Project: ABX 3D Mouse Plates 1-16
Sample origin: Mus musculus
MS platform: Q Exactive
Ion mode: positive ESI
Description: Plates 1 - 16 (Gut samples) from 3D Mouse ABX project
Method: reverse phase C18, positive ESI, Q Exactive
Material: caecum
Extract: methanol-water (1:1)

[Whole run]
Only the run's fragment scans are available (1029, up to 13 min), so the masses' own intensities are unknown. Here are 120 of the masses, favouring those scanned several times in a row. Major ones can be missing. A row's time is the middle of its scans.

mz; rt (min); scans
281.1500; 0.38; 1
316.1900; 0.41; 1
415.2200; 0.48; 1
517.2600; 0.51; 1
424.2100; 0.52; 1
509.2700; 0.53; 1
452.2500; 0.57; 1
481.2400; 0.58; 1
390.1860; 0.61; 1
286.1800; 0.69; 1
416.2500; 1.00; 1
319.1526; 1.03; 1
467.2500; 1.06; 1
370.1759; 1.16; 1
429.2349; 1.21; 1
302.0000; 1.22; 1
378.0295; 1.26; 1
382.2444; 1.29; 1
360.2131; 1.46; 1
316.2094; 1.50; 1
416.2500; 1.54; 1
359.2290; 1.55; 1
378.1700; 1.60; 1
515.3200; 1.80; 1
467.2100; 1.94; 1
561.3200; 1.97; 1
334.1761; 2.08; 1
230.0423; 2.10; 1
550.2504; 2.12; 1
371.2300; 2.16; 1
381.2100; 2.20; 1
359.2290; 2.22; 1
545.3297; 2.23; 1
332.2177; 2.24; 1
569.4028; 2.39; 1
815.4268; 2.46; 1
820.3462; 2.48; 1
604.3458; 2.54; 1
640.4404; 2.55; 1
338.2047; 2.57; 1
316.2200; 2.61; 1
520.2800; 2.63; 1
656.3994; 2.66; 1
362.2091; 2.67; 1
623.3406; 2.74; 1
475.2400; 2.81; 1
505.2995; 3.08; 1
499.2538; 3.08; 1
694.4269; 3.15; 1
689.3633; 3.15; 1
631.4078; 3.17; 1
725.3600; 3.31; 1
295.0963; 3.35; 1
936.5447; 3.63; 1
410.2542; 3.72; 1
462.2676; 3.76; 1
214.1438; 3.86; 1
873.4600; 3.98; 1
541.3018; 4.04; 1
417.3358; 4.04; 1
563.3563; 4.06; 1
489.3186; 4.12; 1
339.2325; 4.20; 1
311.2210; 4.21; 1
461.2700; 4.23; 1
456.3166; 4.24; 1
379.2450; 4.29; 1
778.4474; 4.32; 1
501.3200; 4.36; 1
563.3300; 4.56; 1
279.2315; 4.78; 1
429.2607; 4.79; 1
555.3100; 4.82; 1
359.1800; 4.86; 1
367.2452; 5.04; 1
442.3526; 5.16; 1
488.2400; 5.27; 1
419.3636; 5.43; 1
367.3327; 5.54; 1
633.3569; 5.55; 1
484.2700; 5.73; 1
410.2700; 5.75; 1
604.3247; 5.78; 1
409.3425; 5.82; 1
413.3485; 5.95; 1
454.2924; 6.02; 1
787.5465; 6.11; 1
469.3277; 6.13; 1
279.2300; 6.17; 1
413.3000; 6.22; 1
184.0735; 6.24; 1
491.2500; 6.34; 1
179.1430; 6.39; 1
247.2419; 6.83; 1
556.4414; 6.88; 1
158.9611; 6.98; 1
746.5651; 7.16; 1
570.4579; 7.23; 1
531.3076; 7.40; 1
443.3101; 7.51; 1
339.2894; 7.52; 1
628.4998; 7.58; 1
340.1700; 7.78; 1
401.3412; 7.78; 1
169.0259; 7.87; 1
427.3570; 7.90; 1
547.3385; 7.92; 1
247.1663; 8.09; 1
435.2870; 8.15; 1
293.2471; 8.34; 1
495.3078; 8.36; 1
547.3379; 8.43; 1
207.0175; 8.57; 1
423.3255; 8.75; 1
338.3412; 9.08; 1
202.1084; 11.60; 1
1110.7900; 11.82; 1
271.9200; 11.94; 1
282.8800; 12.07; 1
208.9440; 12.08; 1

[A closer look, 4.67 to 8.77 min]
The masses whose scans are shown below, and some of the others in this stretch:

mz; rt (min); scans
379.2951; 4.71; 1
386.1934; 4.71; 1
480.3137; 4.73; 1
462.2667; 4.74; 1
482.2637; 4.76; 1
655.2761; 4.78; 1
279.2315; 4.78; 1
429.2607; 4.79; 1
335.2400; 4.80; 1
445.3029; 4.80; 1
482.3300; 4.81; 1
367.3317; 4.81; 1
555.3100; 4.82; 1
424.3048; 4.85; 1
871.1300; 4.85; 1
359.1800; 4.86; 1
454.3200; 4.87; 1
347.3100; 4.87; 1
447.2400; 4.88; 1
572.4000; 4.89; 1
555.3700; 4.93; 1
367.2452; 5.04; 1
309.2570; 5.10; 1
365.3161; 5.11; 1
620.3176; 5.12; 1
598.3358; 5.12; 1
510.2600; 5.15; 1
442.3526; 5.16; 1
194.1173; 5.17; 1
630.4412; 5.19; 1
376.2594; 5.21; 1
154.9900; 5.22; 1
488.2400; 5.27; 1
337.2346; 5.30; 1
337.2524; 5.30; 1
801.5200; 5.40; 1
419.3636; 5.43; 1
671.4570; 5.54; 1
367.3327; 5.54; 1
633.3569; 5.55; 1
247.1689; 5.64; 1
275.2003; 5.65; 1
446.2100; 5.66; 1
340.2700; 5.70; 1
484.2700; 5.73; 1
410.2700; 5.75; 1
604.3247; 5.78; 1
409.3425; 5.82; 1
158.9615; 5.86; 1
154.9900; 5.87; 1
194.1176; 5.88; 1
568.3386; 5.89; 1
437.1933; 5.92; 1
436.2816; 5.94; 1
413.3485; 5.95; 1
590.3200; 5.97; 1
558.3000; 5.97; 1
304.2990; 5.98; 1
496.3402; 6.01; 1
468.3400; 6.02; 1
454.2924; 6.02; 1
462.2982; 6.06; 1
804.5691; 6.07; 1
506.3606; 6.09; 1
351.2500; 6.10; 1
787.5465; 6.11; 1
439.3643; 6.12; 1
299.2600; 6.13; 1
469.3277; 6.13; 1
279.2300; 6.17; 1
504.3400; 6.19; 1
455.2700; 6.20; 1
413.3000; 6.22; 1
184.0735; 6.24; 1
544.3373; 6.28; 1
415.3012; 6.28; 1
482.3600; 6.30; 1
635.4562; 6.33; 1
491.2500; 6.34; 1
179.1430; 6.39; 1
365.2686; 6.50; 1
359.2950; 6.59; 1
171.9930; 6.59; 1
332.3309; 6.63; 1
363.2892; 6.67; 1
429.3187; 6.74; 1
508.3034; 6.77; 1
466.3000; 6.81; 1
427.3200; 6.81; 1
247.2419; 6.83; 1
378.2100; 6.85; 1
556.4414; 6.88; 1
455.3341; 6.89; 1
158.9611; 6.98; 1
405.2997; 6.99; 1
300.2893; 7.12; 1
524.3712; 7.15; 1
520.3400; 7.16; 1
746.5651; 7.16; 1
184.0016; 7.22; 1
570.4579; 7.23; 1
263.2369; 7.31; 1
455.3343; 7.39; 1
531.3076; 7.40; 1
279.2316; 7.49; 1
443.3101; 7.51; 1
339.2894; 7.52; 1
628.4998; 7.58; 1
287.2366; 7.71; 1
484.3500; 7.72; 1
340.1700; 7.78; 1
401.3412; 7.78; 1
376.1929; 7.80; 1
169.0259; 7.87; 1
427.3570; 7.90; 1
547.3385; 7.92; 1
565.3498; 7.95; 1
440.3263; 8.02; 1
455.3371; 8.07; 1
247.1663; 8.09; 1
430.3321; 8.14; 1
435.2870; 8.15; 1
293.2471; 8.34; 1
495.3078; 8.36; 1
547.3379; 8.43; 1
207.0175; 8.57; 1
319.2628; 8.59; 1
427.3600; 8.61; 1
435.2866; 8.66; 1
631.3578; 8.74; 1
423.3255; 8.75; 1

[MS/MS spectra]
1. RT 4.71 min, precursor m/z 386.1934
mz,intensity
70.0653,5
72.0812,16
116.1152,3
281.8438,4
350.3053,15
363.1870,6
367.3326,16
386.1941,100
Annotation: The ion is C20H29NNaO5+. This ion alone may not settle the call.

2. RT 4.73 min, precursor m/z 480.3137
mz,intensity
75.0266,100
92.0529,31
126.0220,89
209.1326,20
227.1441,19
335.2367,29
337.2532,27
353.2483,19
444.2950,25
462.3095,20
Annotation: Fragment formulas: 335.2367 C24H31O+, 126.0220 C2H8NO3S+, 92.0529 C3H10NS+, 75.0266 C3H7S+. C27H46NO4S+; most likely C27H45NO4S as [M+H]+. No structure assigned.
Possible structures for C27H45NO4S [M+H]+ (probability):
  CSCCNC(=O)CCC(C)C1CCC2C3C(O)CC4CC(O)CCC4(C)C3CC(=O)C12C (in silico), p=22%
  other, p=78%

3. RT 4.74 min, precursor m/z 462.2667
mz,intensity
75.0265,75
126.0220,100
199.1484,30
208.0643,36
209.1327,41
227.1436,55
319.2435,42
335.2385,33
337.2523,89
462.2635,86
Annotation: Tentative formulas, best first: C26H40NO4S+, score 0.82. Assuming C26H40NO4S+: fragment formulas: 337.2523 C24H33O+, 227.1436 C16H19O+, 126.0220 C2H8NO3S+, 75.0265 C3H7S+.

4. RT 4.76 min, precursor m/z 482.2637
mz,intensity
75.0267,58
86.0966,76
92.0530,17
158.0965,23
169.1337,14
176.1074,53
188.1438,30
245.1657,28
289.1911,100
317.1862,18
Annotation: Fragments with one fitting formula: 169.1337 C9H17N2O+, 158.0965 C11H12N+, 86.0966 C5H12N+.

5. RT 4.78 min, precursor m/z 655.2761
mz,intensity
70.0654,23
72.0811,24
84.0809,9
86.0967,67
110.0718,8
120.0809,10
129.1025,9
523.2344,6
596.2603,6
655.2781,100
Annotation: Best ion formula, uncertain: C36H39N4O8+. A better scan would help confirm this.

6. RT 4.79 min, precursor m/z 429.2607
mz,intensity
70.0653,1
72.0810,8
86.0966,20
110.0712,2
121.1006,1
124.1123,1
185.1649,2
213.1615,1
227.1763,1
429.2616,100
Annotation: Fragments with one fitting formula: 121.1006 C9H13+, 110.0712 C5H8N3+, 86.0966 C5H12N+, 72.0810 C4H10N+, 70.0653 C4H8N+. Tentative formulas, best first: C22H33N6O3+, score 0.25; C22H41N2O2S2+, score 0.11.

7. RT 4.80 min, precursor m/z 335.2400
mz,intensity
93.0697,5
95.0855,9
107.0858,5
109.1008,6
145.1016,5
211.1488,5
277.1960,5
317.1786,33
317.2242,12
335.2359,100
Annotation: Fragments with one fitting formula: 145.1016 C11H13+, 109.1008 C8H13+, 107.0858 C8H11+, 95.0855 C7H11+, 93.0697 C7H9+.

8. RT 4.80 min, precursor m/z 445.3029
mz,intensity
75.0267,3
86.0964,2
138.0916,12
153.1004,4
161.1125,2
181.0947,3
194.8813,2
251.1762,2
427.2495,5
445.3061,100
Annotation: Fragments with one fitting formula: 138.0916 C8H12NO+, 86.0964 C5H12N+.

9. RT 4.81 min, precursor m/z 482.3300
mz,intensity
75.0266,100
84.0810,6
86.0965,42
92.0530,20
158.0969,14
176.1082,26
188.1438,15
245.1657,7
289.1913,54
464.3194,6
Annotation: Assigned ions: 188.1438 C13H18N+, 176.1082 C11H14NO+, 158.0969 C11H12N+, 92.0530 C3H10NS+, 86.0965 C5H12N+, 75.0266 C3H7S+. [M+H]+ of C27H47NO4S; best candidate, uncertain: CSCCNC(=O)CCC(C)C1CCC2C3C(O)C(O)C4CC(O)CCC4(C)C3CCC12C. Likely class: Steroids and steroid derivatives.
Possible structures for C27H47NO4S [M+H]+ (probability):
  CSCCNC(=O)CCC(C)C1CCC2C3C(O)C(O)C4CC(O)CCC4(C)C3CCC12C, p=66%
  CSCCNC(=O)CCC(C)C1CCC2C3C(O)CC4CC(O)CCC4(C)C3CC(O)C12C, p=6%
  other, p=28%

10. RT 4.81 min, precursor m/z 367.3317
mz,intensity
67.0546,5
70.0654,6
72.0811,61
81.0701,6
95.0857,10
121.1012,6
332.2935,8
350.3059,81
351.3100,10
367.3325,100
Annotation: Neutral losses: NH3 to 350.3059. Assigned ions: 350.3059 C22H40NO2+, 72.0811 C4H10N+. Tentatively the lipid FA 18:2;O amide of putrescine (C22H42N2O2, [M+H]+).

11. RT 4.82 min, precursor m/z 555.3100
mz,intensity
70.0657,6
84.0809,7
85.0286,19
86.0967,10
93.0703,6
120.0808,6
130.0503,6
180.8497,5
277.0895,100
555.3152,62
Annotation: Fragments with one fitting formula: 130.0503 C5H8NO3+, 93.0703 C7H9+, 86.0967 C5H12N+, 85.0286 C4H5O2+, 84.0809 C5H10N+. Tentative formulas, best first: C28H47N2O7S+, score 0.45.

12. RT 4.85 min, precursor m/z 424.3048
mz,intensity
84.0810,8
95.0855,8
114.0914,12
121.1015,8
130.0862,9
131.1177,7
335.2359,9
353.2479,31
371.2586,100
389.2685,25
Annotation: Neutral losses: H2O + NH3 to 389.2685. Fragment formulas: 389.2685 C24H37O4+, 371.2586 C24H35O3+, 353.2479 C24H33O2+, 335.2359 C24H31O+. Tentatively 3-Dehydrocholic acid, CC(CCC(=O)O)C1CCC2C3C(O)CC4CC(=O)CCC4(C)C3CC(O)C12C or a related isomer (C24H38O5, [M+NH4]+).
Possible structures for C24H38O5 [M+NH4]+ (probability):
  3-Dehydrocholic acid, CC(CCC(=O)O)C1CCC2C3C(O)CC4CC(=O)CCC4(C)C3CC(O)C12C, p=33%
  3alpha,9alpha-Dihydroxy-11-oxo-5beta-cholan-24-oic Acid, CC(CCC(=O)O)C1CCC2C3CCC4CC(O)CCC4(C)C3(O)C(=O)CC12C, p=5%
  CC(CCC(=O)O)C1CCC2C3C(O)CC4CC(O)CCC4(C)C3C(=O)CC12C, p=5%
  CC(CCC(=O)O)C1CCC2C3C(=O)C(O)C4CC(O)CCC4(C)C3CCC12C, p=5%
  3alpha,12beta-Dihydroxy-11-oxo-5beta-cholan-24-oic Acid, CC(CCC(=O)O)C1CCC2C3CCC4CC(O)CCC4(C)C3C(=O)C(O)C12C, p=5%
  other, p=47%

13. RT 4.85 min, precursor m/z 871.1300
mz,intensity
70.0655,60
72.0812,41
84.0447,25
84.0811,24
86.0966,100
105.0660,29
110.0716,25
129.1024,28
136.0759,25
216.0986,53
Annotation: Fragments with one fitting formula: 105.0660 C3H9N2O2+, 86.0966 C5H12N+, 84.0447 C4H6NO+, 72.0812 C4H10N+, 70.0655 C4H8N+.

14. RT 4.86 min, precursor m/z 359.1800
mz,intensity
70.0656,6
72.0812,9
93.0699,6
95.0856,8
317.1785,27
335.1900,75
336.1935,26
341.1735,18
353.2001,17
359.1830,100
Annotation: Fragments with one fitting formula: 95.0856 C7H11+, 93.0699 C7H9+, 72.0812 C4H10N+, 70.0656 C4H8N+.

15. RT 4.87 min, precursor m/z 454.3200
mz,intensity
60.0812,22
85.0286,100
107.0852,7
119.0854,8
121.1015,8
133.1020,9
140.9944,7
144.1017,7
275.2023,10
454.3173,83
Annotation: Fragments with one fitting formula: 133.1020 C10H13+, 121.1015 C9H13+, 119.0854 C9H11+, 85.0286 C4H5O2+, 60.0812 C3H10N+.

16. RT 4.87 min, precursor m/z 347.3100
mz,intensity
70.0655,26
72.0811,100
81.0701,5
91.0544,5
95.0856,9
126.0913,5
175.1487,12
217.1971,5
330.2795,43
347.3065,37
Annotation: Fragments with one fitting formula: 95.0856 C7H11+, 91.0544 C7H7+, 81.0701 C6H9+, 72.0811 C4H10N+, 70.0655 C4H8N+.

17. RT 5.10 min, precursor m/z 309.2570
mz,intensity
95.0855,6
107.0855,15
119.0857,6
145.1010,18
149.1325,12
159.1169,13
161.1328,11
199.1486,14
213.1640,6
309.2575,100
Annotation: Peaks explained: 199.1486 C15H19+, 145.1010 C11H13+, 107.0855 C8H11+. Best ion formula, uncertain: C23H33+.

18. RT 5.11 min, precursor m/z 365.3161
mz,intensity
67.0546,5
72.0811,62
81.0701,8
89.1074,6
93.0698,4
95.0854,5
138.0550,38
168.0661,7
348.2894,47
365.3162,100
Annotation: Neutral losses: NH3 to 348.2894. Best ion formula, uncertain: C22H41N2O2+. A better scan would help confirm this.

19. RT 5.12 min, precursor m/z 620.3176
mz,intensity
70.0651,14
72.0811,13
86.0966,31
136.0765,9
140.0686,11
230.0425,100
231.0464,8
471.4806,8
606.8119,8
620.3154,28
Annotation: Fragments with one fitting formula: 136.0765 C8H10NO+, 86.0966 C5H12N+, 72.0811 C4H10N+, 70.0651 C4H8N+.

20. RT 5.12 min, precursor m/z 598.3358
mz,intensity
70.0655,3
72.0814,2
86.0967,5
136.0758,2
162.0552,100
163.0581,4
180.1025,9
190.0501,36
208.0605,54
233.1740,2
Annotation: Tentative formulas, best first: C27H53NO11P+, score 0.67; C34H48NO8+, score 0.17; C32H49NNaO8+, score 0.12. If right, neutral C27H52NO11P, [M+H]+. Assuming C27H53NO11P+: fragment formulas: 208.0605 C10H10NO4+, 190.0501 C10H8NO3+, 180.1025 C10H14NO2+, 162.0552 C9H8NO2+.

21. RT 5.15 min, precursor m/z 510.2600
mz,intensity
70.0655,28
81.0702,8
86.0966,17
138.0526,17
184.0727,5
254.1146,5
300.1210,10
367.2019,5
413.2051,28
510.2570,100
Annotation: Fragment formulas: 413.2051 C21H30N2NaO5+, 70.0655 C4H8N+. C26H37N3NaO6+; most likely C26H37N3O6 as [M+Na]+. No structure assigned.

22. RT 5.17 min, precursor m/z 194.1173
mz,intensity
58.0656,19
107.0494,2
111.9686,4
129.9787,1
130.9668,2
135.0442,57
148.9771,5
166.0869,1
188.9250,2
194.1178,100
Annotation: Neutral losses: C3H9N to 135.0442. Assigned product ions: 135.0442 C8H7O2+, 58.0656 C3H8N+. [M]+ of C11H16NO2; best candidate, uncertain: (4-carboxyphenyl)methyl-trimethylazanium, C[N+](C)(C)Cc1ccc(C(=O)O)cc1.
Possible structures for C11H16NO2 [M]+ (probability):
  (4-carboxyphenyl)methyl-trimethylazanium, C[N+](C)(C)Cc1ccc(C(=O)O)cc1, p=57%
  (3-carboxyphenyl)methyl-trimethylazanium, C[N+](C)(C)Cc1cccc(C(=O)O)c1, p=6%
  other, p=37%

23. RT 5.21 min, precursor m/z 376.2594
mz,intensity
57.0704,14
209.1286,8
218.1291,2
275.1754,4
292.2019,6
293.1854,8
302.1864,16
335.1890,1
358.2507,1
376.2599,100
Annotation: Likely CC(C)(C)C(=O)Nc1cc(NC(=O)C(C)(C)C)cc(NC(=O)C(C)(C)C)c1 (C21H33N3O3, [M+H]+).
Possible structures for C21H33N3O3 [M+H]+ (probability):
  CC(C)(C)C(=O)Nc1cc(NC(=O)C(C)(C)C)cc(NC(=O)C(C)(C)C)c1, p=76%
  other, p=24%

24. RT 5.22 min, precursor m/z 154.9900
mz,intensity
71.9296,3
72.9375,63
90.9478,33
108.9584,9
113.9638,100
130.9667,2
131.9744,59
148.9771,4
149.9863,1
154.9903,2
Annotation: Reads as inorganic or metal-containing ion.

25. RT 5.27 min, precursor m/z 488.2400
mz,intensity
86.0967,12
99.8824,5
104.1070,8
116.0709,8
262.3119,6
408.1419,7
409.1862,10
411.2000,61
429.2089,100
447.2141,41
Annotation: Fragments with one fitting formula: 116.0709 C5H10NO2+, 104.1070 C5H14NO+, 86.0967 C5H12N+.

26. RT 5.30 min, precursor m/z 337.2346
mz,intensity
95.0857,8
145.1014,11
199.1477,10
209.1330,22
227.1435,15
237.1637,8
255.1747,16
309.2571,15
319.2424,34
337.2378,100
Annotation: Fragments with one fitting formula: 95.0857 C7H11+.

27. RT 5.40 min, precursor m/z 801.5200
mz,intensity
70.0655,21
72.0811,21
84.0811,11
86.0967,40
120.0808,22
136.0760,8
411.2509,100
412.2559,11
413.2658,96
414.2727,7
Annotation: Fragments with one fitting formula: 120.0808 C8H10N+, 86.0967 C5H12N+, 84.0811 C5H10N+, 72.0811 C4H10N+, 70.0655 C4H8N+.

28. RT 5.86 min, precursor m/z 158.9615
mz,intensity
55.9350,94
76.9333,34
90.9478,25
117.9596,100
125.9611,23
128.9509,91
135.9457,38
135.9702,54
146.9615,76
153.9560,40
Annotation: Reads as salt cluster ion.

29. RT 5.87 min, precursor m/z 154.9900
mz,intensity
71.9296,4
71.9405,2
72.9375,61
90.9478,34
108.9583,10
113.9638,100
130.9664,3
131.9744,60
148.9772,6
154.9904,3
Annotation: Reads as inorganic or metal-containing ion.

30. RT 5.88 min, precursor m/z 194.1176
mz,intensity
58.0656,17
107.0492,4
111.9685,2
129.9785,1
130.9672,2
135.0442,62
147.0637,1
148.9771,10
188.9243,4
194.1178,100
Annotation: Neutral losses: C3H9N to 135.0442. [M]+ of C11H16NO2; best candidate, uncertain: (4-carboxyphenyl)methyl-trimethylazanium, C[N+](C)(C)Cc1ccc(C(=O)O)cc1.
Possible structures for C11H16NO2 [M]+ (probability):
  (4-carboxyphenyl)methyl-trimethylazanium, C[N+](C)(C)Cc1ccc(C(=O)O)cc1, p=57%
  (3-carboxyphenyl)methyl-trimethylazanium, C[N+](C)(C)Cc1cccc(C(=O)O)c1, p=6%
  other, p=37%

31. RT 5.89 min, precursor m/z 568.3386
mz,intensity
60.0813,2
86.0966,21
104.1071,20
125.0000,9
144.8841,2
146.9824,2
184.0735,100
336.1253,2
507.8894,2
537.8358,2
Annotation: Fragment formulas: 184.0735 C5H15NO4P+, 86.0966 C5H12N+. lysophosphatidylcholine; LPC 22:6; C30H50NO7P; [M+H]+.

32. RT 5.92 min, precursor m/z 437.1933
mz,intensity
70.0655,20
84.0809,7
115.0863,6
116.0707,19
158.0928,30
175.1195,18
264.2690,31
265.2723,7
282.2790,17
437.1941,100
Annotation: Fragments with one fitting formula: 116.0707 C5H10NO2+, 115.0863 C5H11N2O+, 84.0809 C5H10N+, 70.0655 C4H8N+.

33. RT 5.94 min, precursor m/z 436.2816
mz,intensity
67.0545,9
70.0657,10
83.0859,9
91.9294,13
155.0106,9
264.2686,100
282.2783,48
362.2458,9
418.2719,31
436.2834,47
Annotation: Neutral losses: H2O to 418.2719. Assigned ions: 282.2783 C18H36NO+, 264.2686 C18H34N+. Tentatively the lipid LPE O-16:2 (C21H42NO6P, [M+H]+).

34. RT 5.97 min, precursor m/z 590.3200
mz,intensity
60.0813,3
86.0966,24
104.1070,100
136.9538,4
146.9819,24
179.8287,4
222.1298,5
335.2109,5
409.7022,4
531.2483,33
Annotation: Appears at about the same time as scan 31, and the two masses fit one molecule, C30H50NO7P, as [M+H]+ there and [M+Na]+ here. Neutral losses: C3H9N to 531.2483. Peaks explained: 531.2483 C27H41NaO7P+, 146.9819 C2H5NaO4P+, 104.1070 C5H14NO+, 86.0966 C5H12N+. Tentatively the lipid LPC 22:6 (C30H50NO7P, [M+Na]+).

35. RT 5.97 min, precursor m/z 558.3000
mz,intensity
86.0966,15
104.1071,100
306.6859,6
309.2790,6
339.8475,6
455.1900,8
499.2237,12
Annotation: Fragments with one fitting formula: 104.1071 C5H14NO+, 86.0966 C5H12N+.

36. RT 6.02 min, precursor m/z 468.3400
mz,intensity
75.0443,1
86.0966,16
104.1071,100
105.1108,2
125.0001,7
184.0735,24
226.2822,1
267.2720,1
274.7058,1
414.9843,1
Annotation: Fragments with one fitting formula: 104.1071 C5H14NO+, 86.0966 C5H12N+.

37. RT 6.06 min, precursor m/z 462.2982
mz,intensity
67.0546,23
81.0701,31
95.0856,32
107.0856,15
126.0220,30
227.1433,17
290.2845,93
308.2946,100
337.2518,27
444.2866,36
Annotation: Assigned ions: 444.2866 C23H43NO5P+, 308.2946 C20H38NO+, 290.2845 C20H36N+. Likely the lipid LPE O-18:3 (C23H44NO6P, [M+H]+).

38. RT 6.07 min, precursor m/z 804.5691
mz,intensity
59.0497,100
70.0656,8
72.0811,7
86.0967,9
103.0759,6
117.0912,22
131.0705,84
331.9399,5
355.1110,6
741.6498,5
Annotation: Peaks explained: 131.0705 C6H11O3+, 117.0912 C6H13O2+, 103.0759 C5H11O2+, 59.0497 C3H7O+. Best ion formula, uncertain: C39H82NO15+.
Possible structures for C39H78O15 [M+NH4]+ (probability):
  CC(O)COC(C)COC(C)COC(C)COC(C)COC(C)COC(C)COC(C)COC(C)COC(C)COC(C)COC(C)COC(C)C(=O)O (in silico), p=11%
  CC(O)COC(C)COC(C)COC(C)COC(C)COC(C)COC(C)COC(C)COC(C)COC(C)COC(C)COC(C)COCCC(=O)O, p=6%
  other, p=83%

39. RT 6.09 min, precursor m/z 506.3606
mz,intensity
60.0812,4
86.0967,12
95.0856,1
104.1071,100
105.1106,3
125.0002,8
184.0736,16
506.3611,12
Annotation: Fragment formulas: 184.0736 C5H15NO4P+, 125.0002 C2H6O4P+, 104.1071 C5H14NO+, 86.0967 C5H12N+. Likely the lipid LPC O-18:2 (C26H52NO6P, [M+H]+).

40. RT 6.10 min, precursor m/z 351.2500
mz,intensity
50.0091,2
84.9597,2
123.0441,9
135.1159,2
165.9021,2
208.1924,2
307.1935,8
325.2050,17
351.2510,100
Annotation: Best ion formula, uncertain: C19H36NaO4+. A better scan would help confirm this.

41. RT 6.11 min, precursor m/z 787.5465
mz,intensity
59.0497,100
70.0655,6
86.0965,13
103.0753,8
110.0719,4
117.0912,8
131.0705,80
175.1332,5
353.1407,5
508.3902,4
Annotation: Best ion formula, uncertain: C46H79N2O4S2+. This ion alone may not settle the call.

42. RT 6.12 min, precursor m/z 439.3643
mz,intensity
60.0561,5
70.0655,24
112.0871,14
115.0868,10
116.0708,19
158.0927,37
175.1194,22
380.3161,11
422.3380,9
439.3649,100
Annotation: Neutral losses: NH3 to 422.3380. Assigned ions: 175.1194 C6H15N4O2+, 158.0927 C6H12N3O2+, 70.0655 C4H8N+. Tentatively the lipid FA 18:1 amide of arginine (C24H46N4O3, [M+H]+).

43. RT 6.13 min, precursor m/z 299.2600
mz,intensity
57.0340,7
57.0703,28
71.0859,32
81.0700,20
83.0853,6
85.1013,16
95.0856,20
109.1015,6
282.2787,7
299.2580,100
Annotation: Fragments: 71.0859 C5H11+, 57.0703 C4H9+. Tentatively the lipid MG 15:0 (C18H36O4, [M+H-H2O]+).

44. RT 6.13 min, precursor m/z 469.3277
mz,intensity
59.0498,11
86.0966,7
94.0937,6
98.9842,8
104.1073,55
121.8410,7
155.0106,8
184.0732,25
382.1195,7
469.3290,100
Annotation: Fragments with one fitting formula: 104.1073 C5H14NO+, 86.0966 C5H12N+, 59.0498 C3H7O+.

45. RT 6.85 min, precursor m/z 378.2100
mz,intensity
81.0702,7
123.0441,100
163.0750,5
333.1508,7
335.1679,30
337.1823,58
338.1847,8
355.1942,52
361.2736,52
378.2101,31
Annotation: Fragments with one fitting formula: 123.0441 C7H7O2+, 81.0702 C6H9+.

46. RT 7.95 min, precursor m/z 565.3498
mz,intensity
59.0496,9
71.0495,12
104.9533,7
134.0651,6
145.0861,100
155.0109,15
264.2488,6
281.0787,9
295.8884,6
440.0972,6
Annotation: Assigned ions: 155.0109 C3H8O5P+, 145.0861 C7H13O3+, 71.0495 C4H7O+, 59.0496 C3H7O+. Best ion formula, uncertain: C28H54O9P+.

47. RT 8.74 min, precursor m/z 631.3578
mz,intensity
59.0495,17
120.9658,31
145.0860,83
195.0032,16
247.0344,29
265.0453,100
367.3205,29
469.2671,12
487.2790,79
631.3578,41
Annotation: Fragment formulas: 487.2790 C23H45NaO7P+, 265.0453 C7H15NaO7P+, 145.0860 C7H13O3+. Best ion formula, uncertain: C30H57NaO10P+.

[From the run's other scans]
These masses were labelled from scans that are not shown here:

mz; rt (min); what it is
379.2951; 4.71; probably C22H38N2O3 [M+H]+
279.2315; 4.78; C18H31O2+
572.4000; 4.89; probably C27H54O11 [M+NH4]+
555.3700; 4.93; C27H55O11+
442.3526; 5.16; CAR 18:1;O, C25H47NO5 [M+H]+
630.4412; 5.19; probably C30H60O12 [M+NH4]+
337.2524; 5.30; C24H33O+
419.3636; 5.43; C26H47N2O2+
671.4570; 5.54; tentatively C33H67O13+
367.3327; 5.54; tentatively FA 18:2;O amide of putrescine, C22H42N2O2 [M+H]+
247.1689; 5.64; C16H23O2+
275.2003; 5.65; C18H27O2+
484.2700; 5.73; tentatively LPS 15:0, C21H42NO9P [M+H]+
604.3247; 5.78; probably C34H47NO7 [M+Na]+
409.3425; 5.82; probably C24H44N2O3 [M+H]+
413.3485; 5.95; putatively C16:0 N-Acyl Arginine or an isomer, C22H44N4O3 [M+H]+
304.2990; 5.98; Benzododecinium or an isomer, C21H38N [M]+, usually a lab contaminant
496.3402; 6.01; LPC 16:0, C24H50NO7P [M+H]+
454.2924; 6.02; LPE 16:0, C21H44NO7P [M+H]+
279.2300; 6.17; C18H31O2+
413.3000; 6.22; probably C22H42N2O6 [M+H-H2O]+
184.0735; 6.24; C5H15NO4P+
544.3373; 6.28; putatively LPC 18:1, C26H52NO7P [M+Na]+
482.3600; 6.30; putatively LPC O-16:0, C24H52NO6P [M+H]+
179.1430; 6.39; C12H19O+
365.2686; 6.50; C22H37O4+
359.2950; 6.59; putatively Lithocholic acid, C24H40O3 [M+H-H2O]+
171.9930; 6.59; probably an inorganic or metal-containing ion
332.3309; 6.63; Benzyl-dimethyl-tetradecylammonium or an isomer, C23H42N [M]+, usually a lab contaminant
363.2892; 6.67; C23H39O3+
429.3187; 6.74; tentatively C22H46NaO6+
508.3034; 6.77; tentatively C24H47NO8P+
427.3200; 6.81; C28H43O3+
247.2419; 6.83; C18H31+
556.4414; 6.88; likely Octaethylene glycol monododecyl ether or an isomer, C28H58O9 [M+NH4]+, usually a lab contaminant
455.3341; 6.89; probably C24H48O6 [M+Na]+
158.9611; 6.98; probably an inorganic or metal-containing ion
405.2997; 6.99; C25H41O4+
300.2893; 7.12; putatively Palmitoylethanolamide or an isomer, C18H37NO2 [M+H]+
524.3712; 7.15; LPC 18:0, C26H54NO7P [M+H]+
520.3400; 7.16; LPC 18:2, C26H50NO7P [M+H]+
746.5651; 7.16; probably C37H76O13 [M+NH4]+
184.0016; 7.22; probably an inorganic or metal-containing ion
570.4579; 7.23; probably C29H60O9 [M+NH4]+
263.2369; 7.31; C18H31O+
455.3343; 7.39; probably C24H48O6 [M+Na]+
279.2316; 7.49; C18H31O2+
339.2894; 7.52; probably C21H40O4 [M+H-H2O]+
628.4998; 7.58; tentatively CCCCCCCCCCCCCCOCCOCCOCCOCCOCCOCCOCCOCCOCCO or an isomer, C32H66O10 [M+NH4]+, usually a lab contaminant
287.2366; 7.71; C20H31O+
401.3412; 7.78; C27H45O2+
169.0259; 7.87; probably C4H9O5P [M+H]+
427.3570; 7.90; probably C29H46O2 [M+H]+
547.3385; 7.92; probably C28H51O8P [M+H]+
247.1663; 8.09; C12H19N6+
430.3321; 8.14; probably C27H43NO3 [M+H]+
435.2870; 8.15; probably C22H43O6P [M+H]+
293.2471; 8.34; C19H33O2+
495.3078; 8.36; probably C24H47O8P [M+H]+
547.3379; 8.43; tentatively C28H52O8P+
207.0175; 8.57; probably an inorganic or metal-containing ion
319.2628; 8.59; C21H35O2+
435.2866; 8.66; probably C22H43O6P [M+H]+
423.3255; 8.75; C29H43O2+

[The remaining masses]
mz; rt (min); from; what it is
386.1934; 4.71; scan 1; probably C20H29NNaO5+
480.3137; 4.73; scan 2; probably C27H45NO4S [M+H]+
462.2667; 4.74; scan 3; unlabelled
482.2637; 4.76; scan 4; unlabelled
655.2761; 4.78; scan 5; tentatively C36H39N4O8+
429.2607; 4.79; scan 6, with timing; probably [M+Na]+ of the molecule that gives 424.3048 (tentatively 3-Dehydrocholic acid or an isomer)
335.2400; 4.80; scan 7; unlabelled
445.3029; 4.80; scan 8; unlabelled
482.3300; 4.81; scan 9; tentatively CSCCNC(=O)CCC(C)C1CCC2C3C(O)C(O)C4CC(O)CCC4(C)C3CCC12C, C27H47NO4S [M+H]+
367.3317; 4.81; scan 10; tentatively FA 18:2;O amide of putrescine, C22H42N2O2 [M+H]+
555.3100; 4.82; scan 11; unlabelled
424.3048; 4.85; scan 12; tentatively 3-Dehydrocholic acid or an isomer, C24H38O5 [M+NH4]+
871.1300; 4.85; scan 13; unlabelled
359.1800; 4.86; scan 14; unlabelled
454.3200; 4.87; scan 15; unlabelled
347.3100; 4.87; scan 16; unlabelled
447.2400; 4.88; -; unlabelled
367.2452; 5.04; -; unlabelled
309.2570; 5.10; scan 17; tentatively C23H33+
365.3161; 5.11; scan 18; tentatively C22H41N2O2+
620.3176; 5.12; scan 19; unlabelled
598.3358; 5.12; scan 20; unlabelled
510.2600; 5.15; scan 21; probably C26H37N3O6 [M+Na]+
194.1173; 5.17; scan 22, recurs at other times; tentatively (4-carboxyphenyl)methyl-trimethylazanium, C11H16NO2 [M]+, usually a lab contaminant (perhaps background, or a peak's tail)
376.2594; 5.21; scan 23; likely CC(C)(C)C(=O)Nc1cc(NC(=O)C(C)(C)C)cc(NC(=O)C(C)(C)C)c1, C21H33N3O3 [M+H]+, usually a lab contaminant
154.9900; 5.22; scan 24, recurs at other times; probably an inorganic or metal-containing ion (perhaps background, or a peak's tail)
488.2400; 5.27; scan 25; unlabelled
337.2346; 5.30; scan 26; unlabelled
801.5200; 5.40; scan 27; unlabelled
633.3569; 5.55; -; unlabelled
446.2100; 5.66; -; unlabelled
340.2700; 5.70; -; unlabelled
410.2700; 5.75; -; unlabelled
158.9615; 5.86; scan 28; probably a salt cluster ion
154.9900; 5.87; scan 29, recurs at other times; probably an inorganic or metal-containing ion (perhaps background, or a peak's tail)
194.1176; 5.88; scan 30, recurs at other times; tentatively (4-carboxyphenyl)methyl-trimethylazanium, C11H16NO2 [M]+, usually a lab contaminant (perhaps background, or a peak's tail)
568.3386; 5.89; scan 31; LPC 22:6, C30H50NO7P [M+H]+
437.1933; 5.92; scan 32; unlabelled
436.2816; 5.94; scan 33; tentatively LPE O-16:2, C21H42NO6P [M+H]+
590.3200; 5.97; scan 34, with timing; probably [M+Na]+ of the molecule that gives 568.3386 (LPC 22:6)
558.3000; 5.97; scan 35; unlabelled
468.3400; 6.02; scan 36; unlabelled
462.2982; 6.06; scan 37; likely LPE O-18:3, C23H44NO6P [M+H]+
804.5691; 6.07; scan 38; tentatively C39H82NO15+
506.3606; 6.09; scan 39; likely LPC O-18:2, C26H52NO6P [M+H]+
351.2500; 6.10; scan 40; tentatively C19H36NaO4+
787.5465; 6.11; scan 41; tentatively C46H79N2O4S2+
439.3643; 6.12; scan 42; tentatively FA 18:1 amide of arginine, C24H46N4O3 [M+H]+
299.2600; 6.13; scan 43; tentatively MG 15:0, C18H36O4 [M+H-H2O]+
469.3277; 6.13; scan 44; unlabelled
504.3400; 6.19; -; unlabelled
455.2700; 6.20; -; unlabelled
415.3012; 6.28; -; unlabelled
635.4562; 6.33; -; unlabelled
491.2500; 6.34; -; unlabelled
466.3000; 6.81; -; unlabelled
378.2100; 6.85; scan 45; unlabelled
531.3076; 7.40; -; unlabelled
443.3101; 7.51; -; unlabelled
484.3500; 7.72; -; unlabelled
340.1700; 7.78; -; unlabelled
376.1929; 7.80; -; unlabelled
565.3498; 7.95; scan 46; tentatively C28H54O9P+
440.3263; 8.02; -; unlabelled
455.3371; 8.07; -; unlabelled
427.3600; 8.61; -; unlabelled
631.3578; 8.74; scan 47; tentatively C30H57NaO10P+

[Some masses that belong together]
- At 4.85 min, 2 masses probably come from one molecule, tentatively 3-Dehydrocholic acid or an isomer (C24H38O5): 424.3048 [M+NH4]+ and 429.2607 [M+Na]+.
- At 5.89 min, 2 masses probably come from one molecule, LPC 22:6 (C30H50NO7P): 568.3386 [M+H]+ and 590.3200 [M+Na]+.